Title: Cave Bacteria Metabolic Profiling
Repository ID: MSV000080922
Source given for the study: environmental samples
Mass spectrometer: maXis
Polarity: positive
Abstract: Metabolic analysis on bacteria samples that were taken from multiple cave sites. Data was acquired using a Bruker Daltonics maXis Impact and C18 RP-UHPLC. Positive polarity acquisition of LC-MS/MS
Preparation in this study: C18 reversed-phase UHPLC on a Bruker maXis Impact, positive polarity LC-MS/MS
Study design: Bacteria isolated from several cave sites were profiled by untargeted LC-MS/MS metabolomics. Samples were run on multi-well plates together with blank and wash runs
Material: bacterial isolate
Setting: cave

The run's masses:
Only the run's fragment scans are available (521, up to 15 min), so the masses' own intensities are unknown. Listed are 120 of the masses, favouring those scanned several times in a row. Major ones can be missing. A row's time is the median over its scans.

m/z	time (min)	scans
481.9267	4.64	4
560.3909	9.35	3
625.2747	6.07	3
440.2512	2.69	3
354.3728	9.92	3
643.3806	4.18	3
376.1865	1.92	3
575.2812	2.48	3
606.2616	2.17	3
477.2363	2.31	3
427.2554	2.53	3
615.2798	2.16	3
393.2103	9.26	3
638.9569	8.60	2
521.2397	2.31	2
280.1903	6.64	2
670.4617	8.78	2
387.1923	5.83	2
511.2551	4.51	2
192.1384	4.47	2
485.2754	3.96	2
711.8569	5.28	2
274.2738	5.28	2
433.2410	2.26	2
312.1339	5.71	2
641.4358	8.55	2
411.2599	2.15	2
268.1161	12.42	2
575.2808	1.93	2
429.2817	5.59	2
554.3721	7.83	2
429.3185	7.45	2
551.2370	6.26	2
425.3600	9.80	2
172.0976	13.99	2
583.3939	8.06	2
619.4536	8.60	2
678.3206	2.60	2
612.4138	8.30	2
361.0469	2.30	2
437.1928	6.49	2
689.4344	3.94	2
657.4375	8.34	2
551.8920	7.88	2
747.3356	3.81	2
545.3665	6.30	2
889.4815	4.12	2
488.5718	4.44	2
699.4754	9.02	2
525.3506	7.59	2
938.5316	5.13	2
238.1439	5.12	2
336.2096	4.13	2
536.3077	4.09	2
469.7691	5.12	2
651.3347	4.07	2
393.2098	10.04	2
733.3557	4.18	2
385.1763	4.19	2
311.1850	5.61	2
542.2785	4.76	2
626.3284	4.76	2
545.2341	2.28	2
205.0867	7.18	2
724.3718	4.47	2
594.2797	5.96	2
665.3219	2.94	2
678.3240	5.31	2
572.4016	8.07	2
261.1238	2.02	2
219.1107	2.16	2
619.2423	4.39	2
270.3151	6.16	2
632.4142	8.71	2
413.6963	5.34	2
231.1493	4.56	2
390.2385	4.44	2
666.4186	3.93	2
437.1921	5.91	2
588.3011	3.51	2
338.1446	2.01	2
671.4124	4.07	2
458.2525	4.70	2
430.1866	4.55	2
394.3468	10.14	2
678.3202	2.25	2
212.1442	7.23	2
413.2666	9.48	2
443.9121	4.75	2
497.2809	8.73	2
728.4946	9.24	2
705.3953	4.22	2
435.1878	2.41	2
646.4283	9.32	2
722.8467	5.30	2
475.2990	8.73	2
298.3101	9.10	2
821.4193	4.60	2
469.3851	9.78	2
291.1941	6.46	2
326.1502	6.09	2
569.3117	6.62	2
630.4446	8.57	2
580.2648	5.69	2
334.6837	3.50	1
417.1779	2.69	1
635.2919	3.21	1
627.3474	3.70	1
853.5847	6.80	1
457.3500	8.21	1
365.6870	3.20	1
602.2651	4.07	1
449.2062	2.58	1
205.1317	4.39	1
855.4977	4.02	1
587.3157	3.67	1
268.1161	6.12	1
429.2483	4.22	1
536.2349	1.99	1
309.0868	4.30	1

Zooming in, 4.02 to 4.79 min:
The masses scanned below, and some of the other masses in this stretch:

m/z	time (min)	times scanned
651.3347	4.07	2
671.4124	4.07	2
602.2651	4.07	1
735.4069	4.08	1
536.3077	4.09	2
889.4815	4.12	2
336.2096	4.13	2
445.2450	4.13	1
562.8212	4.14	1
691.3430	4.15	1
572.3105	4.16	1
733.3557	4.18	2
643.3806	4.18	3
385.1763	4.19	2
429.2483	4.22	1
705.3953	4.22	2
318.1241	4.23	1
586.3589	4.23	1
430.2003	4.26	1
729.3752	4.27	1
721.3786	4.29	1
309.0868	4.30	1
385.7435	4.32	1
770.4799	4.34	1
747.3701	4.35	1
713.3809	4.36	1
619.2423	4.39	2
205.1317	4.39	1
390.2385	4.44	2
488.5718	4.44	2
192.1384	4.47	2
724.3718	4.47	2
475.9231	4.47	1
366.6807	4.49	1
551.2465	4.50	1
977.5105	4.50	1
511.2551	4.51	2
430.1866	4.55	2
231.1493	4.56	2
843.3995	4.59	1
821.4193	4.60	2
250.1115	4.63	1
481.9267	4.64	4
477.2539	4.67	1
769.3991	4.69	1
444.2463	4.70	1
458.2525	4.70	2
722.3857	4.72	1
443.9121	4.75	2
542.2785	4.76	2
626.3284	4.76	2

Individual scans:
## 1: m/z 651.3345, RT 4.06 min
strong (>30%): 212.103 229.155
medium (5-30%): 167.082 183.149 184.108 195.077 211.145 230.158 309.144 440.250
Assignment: Ion C30H47N6O10+, likely [M+H]+ of C30H46N6O10; structure open. A better scan would help confirm this. Estimated probability 0.81.
Peak formulas, by exact mass:
  167.082 = C8H11N2O2+
  183.149 = C10H19N2O+
  184.108 = C8H14N3O2+
  195.077 = C9H11N2O3+
  211.145 = C11H19N2O2+
  212.103 = C9H14N3O3+
  229.155 = C11H21N2O3+

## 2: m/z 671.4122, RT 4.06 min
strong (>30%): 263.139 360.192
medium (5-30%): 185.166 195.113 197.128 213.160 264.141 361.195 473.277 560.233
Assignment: Ion C35H55N6O7+, likely [M+H]+ of C35H54N6O7; structure open. Estimated probability 0.83. Likely class: Polypeptides.
Peak formulas, by exact mass:
  185.166 = C10H21N2O+
  195.113 = C10H15N2O2+
  197.128 = C10H17N2O2+
  213.160 = C11H21N2O2+
  263.139 = C14H19N2O3+

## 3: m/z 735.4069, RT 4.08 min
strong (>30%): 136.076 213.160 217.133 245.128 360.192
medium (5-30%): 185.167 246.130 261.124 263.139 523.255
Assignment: [M+H]+ of C39H54N6O8; a weak lead is CC(C)CC(N)C(=O)NC(C(=O)NC(Cc1ccc(O)cc1)C(=O)N1CCCC1C(=O)NC(Cc1ccccc1)C(=O)N1CCCC1C(=O)O)C(C)C or something close to it. Estimated probability 0.52. Likely class: Polypeptides.
Peak formulas, by exact mass:
  136.076 = C8H10NO+
  185.167 = C10H21N2O+
  213.160 = C11H21N2O2+
  217.133 = C13H17N2O+
  245.128 = C14H17N2O2+
  261.124 = C14H17N2O3+
  263.139 = C14H19N2O3+
Ranked candidates for C39H54N6O8 [M+H]+:
  CC(C)CC(N)C(=O)NC(C(=O)NC(Cc1ccc(O)cc1)C(=O)N1CCCC1C(=O)NC(Cc1ccccc1)C(=O)N1CCCC1C(=O)O)C(C)C, p=38%
  CCC(C)C(NC(=O)C(N)C(C)C)C(=O)NC(Cc1ccc(O)cc1)C(=O)N1CCCC1C(=O)NC(Cc1ccccc1)C(=O)N1CCCC1C(=O)O (in silico), p=3%
  other, p=59%

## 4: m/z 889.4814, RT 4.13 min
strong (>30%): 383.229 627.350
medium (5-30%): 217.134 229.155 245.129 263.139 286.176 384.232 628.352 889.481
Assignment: [M+H]+ of C46H64N8O10; a weak lead is CCC(C)C(NC(=O)C1CCCN1C(=O)CNC(=O)C1CCCN1C(=O)C(Cc1ccccc1)NC(=O)C1CCCN1C(=O)C(Cc1ccc(O)cc1)NC(=O)C(N)C(C)C)C(=O)O or something close to it. Estimated probability 0.51. Likely class: Carboxylic acids and derivatives.
Peak formulas, by exact mass:
  217.134 = C13H17N2O+
  229.155 = C11H21N2O3+
  889.481 = precursor
Ranked candidates for C46H64N8O10 [M+H]+:
  CCC(C)C(NC(=O)C1CCCN1C(=O)CNC(=O)C1CCCN1C(=O)C(Cc1ccccc1)NC(=O)C1CCCN1C(=O)C(Cc1ccc(O)cc1)NC(=O)C(N)C(C)C)C(=O)O, p=38%
  other, p=62%

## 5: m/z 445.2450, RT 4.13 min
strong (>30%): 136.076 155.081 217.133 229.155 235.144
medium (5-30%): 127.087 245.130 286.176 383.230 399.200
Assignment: Losses from the precursor: C2H6O to 399.200. Ranked ion formulas (unconfirmed): C23H33N4O5+, score 0.08.

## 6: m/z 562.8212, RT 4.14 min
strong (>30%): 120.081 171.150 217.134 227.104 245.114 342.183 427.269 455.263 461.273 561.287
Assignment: Unassigned.

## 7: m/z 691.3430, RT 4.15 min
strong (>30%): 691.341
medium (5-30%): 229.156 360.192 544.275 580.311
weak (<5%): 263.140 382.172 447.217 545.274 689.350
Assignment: Unknown.

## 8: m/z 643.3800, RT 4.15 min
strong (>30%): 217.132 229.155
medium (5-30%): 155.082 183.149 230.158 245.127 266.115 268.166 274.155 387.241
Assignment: [M+H]+ of C33H50N6O7; a weak lead is CCC(C)C(NC(=O)C1CCCN1C(=O)C(Cc1ccccc1)NC(=O)C1CCCN1C(=O)CN)C(=O)NC(CC(C)C)C(=O)O or something close to it. Estimated probability 0.50. Likely class: Polypeptides.
Peak formulas, by exact mass:
  155.082 = C7H11N2O2+
  183.149 = C10H19N2O+
  217.132 = C13H17N2O+
  229.155 = C11H21N2O3+
  268.166 = C13H22N3O3+
  274.155 = C15H20N3O2+

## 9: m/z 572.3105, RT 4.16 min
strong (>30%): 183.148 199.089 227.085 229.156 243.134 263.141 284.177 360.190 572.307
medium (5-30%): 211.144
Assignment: No confident match or formula.

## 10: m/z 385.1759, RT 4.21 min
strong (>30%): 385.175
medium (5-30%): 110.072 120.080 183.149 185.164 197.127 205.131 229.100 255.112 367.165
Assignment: Tentative composition C21H25N2O5+. Estimated probability 0.58.
Peak formulas, by exact mass:
  120.080 = C8H10N+
  183.149 = C10H19N2O+
  197.127 = C10H17N2O2+
  255.112 = C15H15N2O2+
  367.165 = C21H23N2O4+ loss of H2O
  385.175 = precursor
Ranked candidates for C21H24N2O5 [M+H]+:
  COC(=O)C(Cc1ccccc1)NC(=O)C(Cc1ccc(O)cc1)NC(C)=O, p=10%
  COC(=O)C(Cc1ccc(O)cc1)NC(=O)C(Cc1ccccc1)NC(C)=O, p=5%
  other, p=85%

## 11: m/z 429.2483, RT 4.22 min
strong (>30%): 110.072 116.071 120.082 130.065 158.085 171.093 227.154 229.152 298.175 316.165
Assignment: Ion C23H33N4O4+, likely [M+H]+ of C23H32N4O4; structure open. A better scan would help confirm this. Estimated probability 0.77.
Peak formulas, by exact mass:
  110.072 = C5H8N3+
  116.071 = C5H10NO2+
  120.082 = C8H10N+
  130.065 = C9H8N+
  171.093 = C11H11N2+
  227.154 = C15H19N2+
  298.175 = C14H24N3O4+
  316.165 = C17H22N3O3+

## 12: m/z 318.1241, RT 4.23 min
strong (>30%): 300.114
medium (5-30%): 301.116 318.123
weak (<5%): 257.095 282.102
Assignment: Tentative composition C19H16N3O2+. Estimated probability 0.50.
Peak formulas, by exact mass:
  300.114 = C19H14N3O+ loss of H2O
  318.123 = precursor

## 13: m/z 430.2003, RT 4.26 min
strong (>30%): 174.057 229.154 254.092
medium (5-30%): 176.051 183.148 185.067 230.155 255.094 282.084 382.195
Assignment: Tentative composition C19H32N3O6S+. Estimated probability 0.72. Likely class: Carboxylic acids and derivatives. A better scan would help confirm this.
Peak formulas, by exact mass:
  183.148 = C10H19N2O+
  229.154 = C11H21N2O3+
  382.195 = C18H28N3O6+ loss of CH4S

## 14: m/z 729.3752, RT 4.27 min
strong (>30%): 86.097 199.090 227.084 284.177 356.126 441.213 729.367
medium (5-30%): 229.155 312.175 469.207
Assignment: By mass alone: 86.097 C5H12N+. Possible markers: 86.097 (leucine or isoleucine immonium).

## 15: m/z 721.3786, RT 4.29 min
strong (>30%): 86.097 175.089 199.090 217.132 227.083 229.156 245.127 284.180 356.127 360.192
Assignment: By mass alone: 86.097 C5H12N+. Possible markers: 86.097 (leucine or isoleucine immonium).

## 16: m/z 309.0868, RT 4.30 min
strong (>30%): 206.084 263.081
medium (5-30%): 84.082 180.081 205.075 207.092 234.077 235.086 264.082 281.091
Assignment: Likely Flazin, O=C(O)c1cc2c([nH]c3ccccc32)c(-c2ccc(CO)o2)n1 (C17H12N2O4, [M+H]+). Estimated probability 0.78. Likely class: Harmala alkaloids.
Peak formulas, by exact mass:
  180.081 = C13H10N+
  205.075 = C14H9N2+
  207.092 = C14H11N2+
  235.086 = C15H11N2O+ loss of C2H2O3
  263.081 = C16H11N2O2+ loss of CH2O2
  281.091 = C16H13N2O3+ loss of CO
Ranked candidates for C17H12N2O4 [M+H]+:
  Flazin, O=C(O)c1cc2c([nH]c3ccccc32)c(-c2ccc(CO)o2)n1, p=78%
  other, p=22%

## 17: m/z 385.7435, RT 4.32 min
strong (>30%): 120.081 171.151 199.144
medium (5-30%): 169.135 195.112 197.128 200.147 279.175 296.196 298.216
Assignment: Unassigned.

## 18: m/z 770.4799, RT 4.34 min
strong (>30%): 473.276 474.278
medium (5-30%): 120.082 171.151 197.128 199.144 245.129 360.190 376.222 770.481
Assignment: Ion C40H64N7O8+, likely [M+H]+ of C40H63N7O8; structure open. Estimated probability 0.87. Likely class: Polypeptides. A better scan would help confirm this.
Peak formulas, by exact mass:
  120.082 = C8H10N+
  171.151 = C9H19N2O+
  197.128 = C10H17N2O2+
  199.144 = C10H19N2O2+
  245.129 = C14H17N2O2+
  770.481 = precursor
Ranked candidates for C40H63N7O8 [M+H]+:
  CC(C)CC(NC(=O)C(Cc1ccccc1)NC(=O)C1CCCN1C(=O)C1CCCN1C(=O)C(NC(=O)C(NC(=O)C(N)C(C)C)C(C)C)C(C)C)C(=O)O (in silico), p=13%
  other, p=87%

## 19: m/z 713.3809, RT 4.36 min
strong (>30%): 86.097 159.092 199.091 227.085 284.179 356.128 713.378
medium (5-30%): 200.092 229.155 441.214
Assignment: By mass alone: 86.097 C5H12N+. Possible markers: 86.097 (leucine or isoleucine immonium).

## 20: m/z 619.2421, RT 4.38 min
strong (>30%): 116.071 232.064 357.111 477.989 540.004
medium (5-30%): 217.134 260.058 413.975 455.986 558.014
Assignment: Ion C29H39N4O9S+, likely [M+H]+ of C29H38N4O9S; structure open. Estimated probability 0.76.
Peak formulas, by exact mass:
  116.071 = C5H10NO2+
  217.134 = C13H17N2O+

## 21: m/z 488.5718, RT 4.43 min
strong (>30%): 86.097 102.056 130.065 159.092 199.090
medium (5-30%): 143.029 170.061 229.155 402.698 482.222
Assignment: By mass alone: 102.056 C4H8NO2+, 86.097 C5H12N+. Possible markers: 86.097 (leucine or isoleucine immonium).

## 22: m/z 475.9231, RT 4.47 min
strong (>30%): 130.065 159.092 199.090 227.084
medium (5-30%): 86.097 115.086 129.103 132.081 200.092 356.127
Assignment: By mass alone: 115.086 C5H11N2O+, 86.097 C5H12N+. Possible markers: 86.097 (leucine or isoleucine immonium).

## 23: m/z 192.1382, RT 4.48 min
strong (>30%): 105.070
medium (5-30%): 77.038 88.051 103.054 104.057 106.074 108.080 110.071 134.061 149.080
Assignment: Tentative composition C12H18NO+. Estimated probability 0.84. Likely class: Benzene and substituted derivatives.
Peak formulas, by exact mass:
  77.038 = C6H5+
  103.054 = C8H7+ loss of C4H11NO
  105.070 = C8H9+ loss of C4H9NO
  108.080 = C7H10N+ loss of C5H8O
  134.061 = C8H8NO+ loss of C4H10

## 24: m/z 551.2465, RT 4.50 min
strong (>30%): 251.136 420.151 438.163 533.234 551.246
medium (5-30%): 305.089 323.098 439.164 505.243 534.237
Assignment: Ion C27H36N4NaO7+, likely [M+Na]+ of C27H36N4O7; structure open. A better scan would help confirm this. Estimated probability 0.78.
Peak formulas, by exact mass:
  420.151 = C21H23N3NaO5+
  505.243 = C26H34N4NaO5+ loss of CH2O2
  533.234 = C27H34N4NaO6+ loss of H2O
  551.246 = precursor

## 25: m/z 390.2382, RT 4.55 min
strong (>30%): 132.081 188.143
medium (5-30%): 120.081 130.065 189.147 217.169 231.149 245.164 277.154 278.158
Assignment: Tentative composition C21H32N3O4+. Estimated probability 0.78.
Peak formulas, by exact mass:
  120.081 = C8H10N+
  130.065 = C9H8N+
  132.081 = C9H10N+
  188.143 = C13H18N+
  217.169 = C14H21N2+
  231.149 = C14H19N2O+
  245.164 = C15H21N2O+
  277.154 = C15H21N2O3+

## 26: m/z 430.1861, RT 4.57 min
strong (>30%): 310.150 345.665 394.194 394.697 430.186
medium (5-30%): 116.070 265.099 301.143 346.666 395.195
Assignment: Losses from the precursor: C5H7NO3 to 301.143. By mass alone: 116.070 C5H10NO2+.

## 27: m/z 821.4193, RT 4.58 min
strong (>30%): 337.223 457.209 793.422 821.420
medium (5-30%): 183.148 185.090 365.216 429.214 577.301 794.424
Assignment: Ion C41H57N8O10+, likely [M+H]+ of C41H56N8O10; structure open. Estimated probability 0.76.
Peak formulas, by exact mass:
  793.422 = C40H57N8O9+ loss of CO
  821.420 = precursor

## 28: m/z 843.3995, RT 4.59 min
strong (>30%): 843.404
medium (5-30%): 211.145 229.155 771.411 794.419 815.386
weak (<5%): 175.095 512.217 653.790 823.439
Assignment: Elutes with scan 27, and together they fit one molecule, C41H56N8O10, as [M+H]+ there and [M+Na]+ here. The ion is then C41H56N8NaO10+.

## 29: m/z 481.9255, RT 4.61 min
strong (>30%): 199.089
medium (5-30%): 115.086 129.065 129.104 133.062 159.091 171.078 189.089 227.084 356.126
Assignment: By mass alone: 129.104 C6H13N2O+, 115.086 C5H11N2O+.

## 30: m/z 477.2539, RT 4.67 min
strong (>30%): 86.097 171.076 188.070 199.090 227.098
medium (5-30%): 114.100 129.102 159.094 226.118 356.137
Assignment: By mass alone: 86.097 C5H12N+. Possible markers: 86.097 (leucine or isoleucine immonium).

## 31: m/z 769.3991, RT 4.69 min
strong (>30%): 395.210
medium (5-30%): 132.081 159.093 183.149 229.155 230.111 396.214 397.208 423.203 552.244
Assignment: No confident match or formula.

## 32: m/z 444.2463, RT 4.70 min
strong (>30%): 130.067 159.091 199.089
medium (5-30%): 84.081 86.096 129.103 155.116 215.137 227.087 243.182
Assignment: By mass alone: 86.096 C5H12N+, 84.081 C5H10N+. Possible markers: 86.096 (leucine or isoleucine immonium), 84.081 (lysine or pipecolate immonium).

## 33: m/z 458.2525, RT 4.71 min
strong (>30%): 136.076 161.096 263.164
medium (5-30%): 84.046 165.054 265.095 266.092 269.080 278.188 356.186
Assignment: Ion C26H36NO6+, likely [M+H]+ of C26H35NO6; structure open. A better scan would help confirm this. Estimated probability 0.86.
Peak formulas, by exact mass:
  84.046 = C4H6NO+
  136.076 = C8H10NO+
  161.096 = C11H13O+
  165.054 = C9H9O3+
  263.164 = C16H23O3+
  269.080 = C16H13O4+
  356.186 = C21H26NO4+

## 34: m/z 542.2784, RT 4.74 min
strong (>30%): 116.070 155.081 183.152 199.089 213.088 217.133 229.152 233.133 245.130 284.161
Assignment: By mass alone: 116.070 C5H10NO2+.

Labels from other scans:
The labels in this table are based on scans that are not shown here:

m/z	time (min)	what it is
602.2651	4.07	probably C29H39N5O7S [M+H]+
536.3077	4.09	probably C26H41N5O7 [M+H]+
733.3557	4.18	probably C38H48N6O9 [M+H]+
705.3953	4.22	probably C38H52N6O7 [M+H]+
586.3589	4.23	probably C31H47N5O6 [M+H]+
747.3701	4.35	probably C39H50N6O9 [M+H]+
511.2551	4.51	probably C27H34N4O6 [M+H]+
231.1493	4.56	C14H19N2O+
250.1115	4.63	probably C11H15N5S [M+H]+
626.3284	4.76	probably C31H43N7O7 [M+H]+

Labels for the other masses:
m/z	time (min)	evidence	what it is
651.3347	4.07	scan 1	probably C30H46N6O10 [M+H]+
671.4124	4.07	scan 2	probably C35H54N6O7 [M+H]+
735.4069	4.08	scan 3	tentatively CC(C)CC(N)C(=O)NC(C(=O)NC(Cc1ccc(O)cc1)C(=O)N1CCCC1C(=O)NC(Cc1ccccc1)C(=O)N1CCCC1C(=O)O)C(C)C or an isomer, C39H54N6O8 [M+H]+
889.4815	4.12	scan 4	tentatively CCC(C)C(NC(=O)C1CCCN1C(=O)CNC(=O)C1CCCN1C(=O)C(Cc1ccccc1)NC(=O)C1CCCN1C(=O)C(Cc1ccc(O)cc1)NC(=O)C(N)C(C)C)C(=O)O or an isomer, C46H64N8O10 [M+H]+
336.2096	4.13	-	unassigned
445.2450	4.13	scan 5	unassigned
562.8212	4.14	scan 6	unassigned
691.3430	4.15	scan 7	unassigned
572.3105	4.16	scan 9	unassigned
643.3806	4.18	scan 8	tentatively CCC(C)C(NC(=O)C1CCCN1C(=O)C(Cc1ccccc1)NC(=O)C1CCCN1C(=O)CN)C(=O)NC(CC(C)C)C(=O)O or an isomer, C33H50N6O7 [M+H]+
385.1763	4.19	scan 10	tentatively C21H25N2O5+
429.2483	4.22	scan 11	probably C23H32N4O4 [M+H]+
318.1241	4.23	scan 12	tentatively C19H16N3O2+
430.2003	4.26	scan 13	tentatively C19H32N3O6S+
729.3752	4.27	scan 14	unassigned
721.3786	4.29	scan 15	unassigned
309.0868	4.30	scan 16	likely Flazin, C17H12N2O4 [M+H]+
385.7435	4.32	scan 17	unassigned
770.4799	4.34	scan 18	probably C40H63N7O8 [M+H]+
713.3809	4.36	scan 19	unassigned
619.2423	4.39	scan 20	probably C29H38N4O9S [M+H]+
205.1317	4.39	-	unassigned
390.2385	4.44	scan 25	tentatively C21H32N3O4+
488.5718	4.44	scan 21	unassigned
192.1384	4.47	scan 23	tentatively C12H18NO+
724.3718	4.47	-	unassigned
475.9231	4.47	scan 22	unassigned
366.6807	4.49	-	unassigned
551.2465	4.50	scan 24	probably C27H36N4O7 [M+Na]+
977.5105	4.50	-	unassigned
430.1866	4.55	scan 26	unassigned
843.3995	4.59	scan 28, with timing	probably [M+Na]+ of the molecule that gives 821.4193 (C41H56N8O10)
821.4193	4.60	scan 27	probably C41H56N8O10 [M+H]+
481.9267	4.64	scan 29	unassigned
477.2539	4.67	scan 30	unassigned
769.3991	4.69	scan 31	unassigned
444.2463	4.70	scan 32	unassigned
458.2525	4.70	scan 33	probably C26H35NO6 [M+H]+
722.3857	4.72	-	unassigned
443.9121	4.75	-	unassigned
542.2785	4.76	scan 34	unassigned

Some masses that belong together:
- At 4.60 min, 2 masses probably come from one molecule, C41H56N8O10: 821.4193 [M+H]+ and 843.3995 [M+Na]+.